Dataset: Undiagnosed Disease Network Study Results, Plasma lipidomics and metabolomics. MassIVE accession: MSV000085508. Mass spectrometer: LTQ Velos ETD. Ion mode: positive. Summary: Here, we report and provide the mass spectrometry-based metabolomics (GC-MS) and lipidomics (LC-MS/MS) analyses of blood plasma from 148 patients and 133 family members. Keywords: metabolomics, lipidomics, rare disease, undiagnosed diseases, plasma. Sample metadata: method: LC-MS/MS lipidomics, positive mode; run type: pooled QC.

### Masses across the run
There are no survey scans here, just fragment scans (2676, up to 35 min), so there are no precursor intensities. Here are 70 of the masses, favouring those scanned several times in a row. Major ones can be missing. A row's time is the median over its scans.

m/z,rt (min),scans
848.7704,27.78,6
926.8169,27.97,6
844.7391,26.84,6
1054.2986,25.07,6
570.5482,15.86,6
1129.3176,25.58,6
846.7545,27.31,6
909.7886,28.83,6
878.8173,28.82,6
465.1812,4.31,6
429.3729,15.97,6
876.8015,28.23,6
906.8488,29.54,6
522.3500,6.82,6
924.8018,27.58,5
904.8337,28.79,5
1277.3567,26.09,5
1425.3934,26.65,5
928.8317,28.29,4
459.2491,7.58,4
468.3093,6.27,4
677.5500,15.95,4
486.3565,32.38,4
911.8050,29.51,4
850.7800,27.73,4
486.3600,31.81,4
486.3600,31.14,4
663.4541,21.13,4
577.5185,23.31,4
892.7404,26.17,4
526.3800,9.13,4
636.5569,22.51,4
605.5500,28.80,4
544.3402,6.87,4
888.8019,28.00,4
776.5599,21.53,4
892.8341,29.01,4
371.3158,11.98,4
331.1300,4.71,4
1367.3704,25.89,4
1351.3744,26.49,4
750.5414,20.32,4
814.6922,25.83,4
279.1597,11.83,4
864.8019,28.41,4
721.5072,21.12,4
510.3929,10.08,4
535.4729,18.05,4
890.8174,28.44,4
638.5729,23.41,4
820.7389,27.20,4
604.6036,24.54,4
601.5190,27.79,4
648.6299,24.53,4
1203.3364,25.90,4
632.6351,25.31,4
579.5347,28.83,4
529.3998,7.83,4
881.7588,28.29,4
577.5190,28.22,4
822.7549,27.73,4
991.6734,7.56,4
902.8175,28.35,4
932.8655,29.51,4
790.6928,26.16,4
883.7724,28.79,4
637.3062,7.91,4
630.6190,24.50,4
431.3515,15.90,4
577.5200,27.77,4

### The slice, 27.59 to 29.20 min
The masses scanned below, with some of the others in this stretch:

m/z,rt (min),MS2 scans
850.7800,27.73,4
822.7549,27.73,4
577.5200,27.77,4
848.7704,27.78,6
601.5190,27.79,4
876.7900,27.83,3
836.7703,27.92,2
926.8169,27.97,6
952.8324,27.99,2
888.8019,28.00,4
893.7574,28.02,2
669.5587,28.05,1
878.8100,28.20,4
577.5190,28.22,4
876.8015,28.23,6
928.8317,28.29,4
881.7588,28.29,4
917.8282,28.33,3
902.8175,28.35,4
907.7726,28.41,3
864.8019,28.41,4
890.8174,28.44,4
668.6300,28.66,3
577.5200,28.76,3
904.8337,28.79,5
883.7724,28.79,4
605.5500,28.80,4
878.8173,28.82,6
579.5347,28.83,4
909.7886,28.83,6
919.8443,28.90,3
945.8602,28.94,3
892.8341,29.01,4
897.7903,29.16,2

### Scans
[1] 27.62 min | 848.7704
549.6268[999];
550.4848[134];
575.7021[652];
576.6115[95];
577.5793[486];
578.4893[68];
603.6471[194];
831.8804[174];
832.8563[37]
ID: Ion formula probably C53H102NO6+.

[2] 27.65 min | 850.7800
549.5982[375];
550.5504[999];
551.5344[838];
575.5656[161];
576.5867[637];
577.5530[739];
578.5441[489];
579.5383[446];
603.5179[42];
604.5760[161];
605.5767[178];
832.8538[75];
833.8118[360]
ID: Ion formula probably C53H102NO6+. The selected precursor is its M+2 isotope peak.

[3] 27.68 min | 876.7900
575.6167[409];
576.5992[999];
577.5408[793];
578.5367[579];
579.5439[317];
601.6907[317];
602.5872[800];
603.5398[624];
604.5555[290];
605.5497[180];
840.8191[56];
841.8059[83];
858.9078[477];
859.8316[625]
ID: Ion formula probably C55H104NO6+. The selected precursor is its M+2 isotope peak.

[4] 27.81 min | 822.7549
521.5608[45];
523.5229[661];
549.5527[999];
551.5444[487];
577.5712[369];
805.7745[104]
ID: Ion formula probably C51H100NO6+. A better scan would help confirm this.

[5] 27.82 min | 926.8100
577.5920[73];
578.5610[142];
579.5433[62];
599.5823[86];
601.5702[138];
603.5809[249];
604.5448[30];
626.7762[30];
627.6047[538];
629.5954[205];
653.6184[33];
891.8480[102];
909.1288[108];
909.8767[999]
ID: Ion formula probably C59H106NO6+. The selected precursor is its M+2 isotope peak.

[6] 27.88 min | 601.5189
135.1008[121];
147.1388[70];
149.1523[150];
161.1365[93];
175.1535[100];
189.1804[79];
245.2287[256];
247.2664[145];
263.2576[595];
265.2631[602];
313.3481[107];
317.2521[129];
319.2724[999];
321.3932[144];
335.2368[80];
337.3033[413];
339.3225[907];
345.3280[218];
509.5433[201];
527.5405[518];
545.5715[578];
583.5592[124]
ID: Ion formula probably C39H69O4+. A better scan would help confirm this.

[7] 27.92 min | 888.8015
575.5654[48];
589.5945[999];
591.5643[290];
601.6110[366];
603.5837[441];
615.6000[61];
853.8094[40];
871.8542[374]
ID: The ion is C56H106NO6+. A better scan would help confirm this.

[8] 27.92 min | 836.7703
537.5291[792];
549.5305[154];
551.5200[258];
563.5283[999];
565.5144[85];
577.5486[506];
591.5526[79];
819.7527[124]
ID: Ion formula probably C52H102NO6+. A better scan would help confirm this.

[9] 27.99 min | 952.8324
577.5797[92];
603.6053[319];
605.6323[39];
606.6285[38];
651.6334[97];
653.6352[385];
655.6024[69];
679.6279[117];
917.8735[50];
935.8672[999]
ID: Ion formula probably C61H110NO6+. A better scan would help confirm this. Much of the strong signal is not assigned to this ion.

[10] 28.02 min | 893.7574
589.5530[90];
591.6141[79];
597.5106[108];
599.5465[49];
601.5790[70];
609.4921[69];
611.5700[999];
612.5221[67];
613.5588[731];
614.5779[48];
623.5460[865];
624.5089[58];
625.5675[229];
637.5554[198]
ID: The ion is C56H102NaO6+. A better scan would help confirm this.

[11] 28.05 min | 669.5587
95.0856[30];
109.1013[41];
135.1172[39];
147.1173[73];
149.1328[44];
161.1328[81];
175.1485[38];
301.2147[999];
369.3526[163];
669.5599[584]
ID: A weak lead: CE 18:3, C45H74O2, [M+Na]+. Confidence 0.55.
Peaks:
109.1013 C8H13+
147.1173 C11H15+
149.1328 C11H17+
161.1328 C12H17+
301.2147 C18H30NaO2+
369.3526 C27H45+
669.5599 C45H74NaO2+ precursor

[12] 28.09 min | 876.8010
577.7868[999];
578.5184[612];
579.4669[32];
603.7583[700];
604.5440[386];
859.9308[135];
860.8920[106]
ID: Ion formula probably C55H106NO6+.

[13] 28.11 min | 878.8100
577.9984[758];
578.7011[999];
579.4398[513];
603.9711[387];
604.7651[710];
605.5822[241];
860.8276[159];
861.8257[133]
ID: Ion formula probably C55H106NO6+. The selected precursor is its M+2 isotope peak.

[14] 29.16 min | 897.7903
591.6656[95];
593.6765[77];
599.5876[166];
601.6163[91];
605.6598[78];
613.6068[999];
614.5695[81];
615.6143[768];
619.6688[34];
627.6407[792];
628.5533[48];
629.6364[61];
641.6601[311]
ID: Ion formula probably C56H106NaO6+. A better scan would help confirm this.

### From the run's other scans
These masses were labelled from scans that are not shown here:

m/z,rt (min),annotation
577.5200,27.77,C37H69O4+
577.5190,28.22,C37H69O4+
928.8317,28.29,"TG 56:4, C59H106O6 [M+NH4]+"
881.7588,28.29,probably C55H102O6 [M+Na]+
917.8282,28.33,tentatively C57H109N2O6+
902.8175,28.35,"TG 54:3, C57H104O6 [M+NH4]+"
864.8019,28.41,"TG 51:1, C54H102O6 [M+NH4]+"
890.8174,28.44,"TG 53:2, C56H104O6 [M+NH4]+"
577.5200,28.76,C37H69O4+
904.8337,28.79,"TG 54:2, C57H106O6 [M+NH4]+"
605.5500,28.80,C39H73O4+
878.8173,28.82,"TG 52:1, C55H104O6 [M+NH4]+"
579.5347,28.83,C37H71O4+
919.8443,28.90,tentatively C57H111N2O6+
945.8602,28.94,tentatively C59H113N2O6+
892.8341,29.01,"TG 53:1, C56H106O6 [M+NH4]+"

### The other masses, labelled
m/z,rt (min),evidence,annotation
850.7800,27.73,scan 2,perhaps an isotope peak of C53H102NO6+
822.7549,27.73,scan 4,tentatively C51H100NO6+
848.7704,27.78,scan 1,tentatively C53H102NO6+
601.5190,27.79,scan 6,tentatively C39H69O4+
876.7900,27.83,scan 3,perhaps an isotope peak of C55H104NO6+
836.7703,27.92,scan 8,tentatively C52H102NO6+
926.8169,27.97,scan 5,perhaps an isotope peak of C59H106NO6+
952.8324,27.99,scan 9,tentatively C61H110NO6+ (the spectrum may be mixed)
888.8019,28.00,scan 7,probably C56H106NO6+
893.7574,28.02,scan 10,probably C56H102NaO6+
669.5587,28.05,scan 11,"tentatively CE 18:3, C45H74O2 [M+Na]+"
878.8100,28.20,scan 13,perhaps an isotope peak of C55H106NO6+
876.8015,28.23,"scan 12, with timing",probably [M+NH4]+ of the molecule that gives 881.7588 (C55H102O6)
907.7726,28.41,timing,probably [M+Na]+ of the molecule that gives 902.8175 (TG 54:3)
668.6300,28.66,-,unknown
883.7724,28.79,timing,probably [M+Na]+ of the molecule that gives 878.8173 (TG 52:1)
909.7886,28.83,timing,probably [M+Na]+ of the molecule that gives 904.8337 (TG 54:2)
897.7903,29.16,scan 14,tentatively C56H106NaO6+

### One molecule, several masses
- At 28.29 min, 2 masses probably come from one molecule, C55H102O6: 881.7588 [M+Na]+ and 876.8015 [M+NH4]+.
- At 28.35 min, 2 masses probably come from one molecule, TG 54:3 (C57H104O6): 902.8175 [M+NH4]+ and 907.7726 [M+Na]+.
- At 28.79 min, 2 masses probably come from one molecule, TG 54:2 (C57H106O6): 904.8337 [M+NH4]+ and 909.7886 [M+Na]+.
- At 28.82 min, 2 masses probably come from one molecule, TG 52:1 (C55H104O6): 878.8173 [M+NH4]+ and 883.7724 [M+Na]+.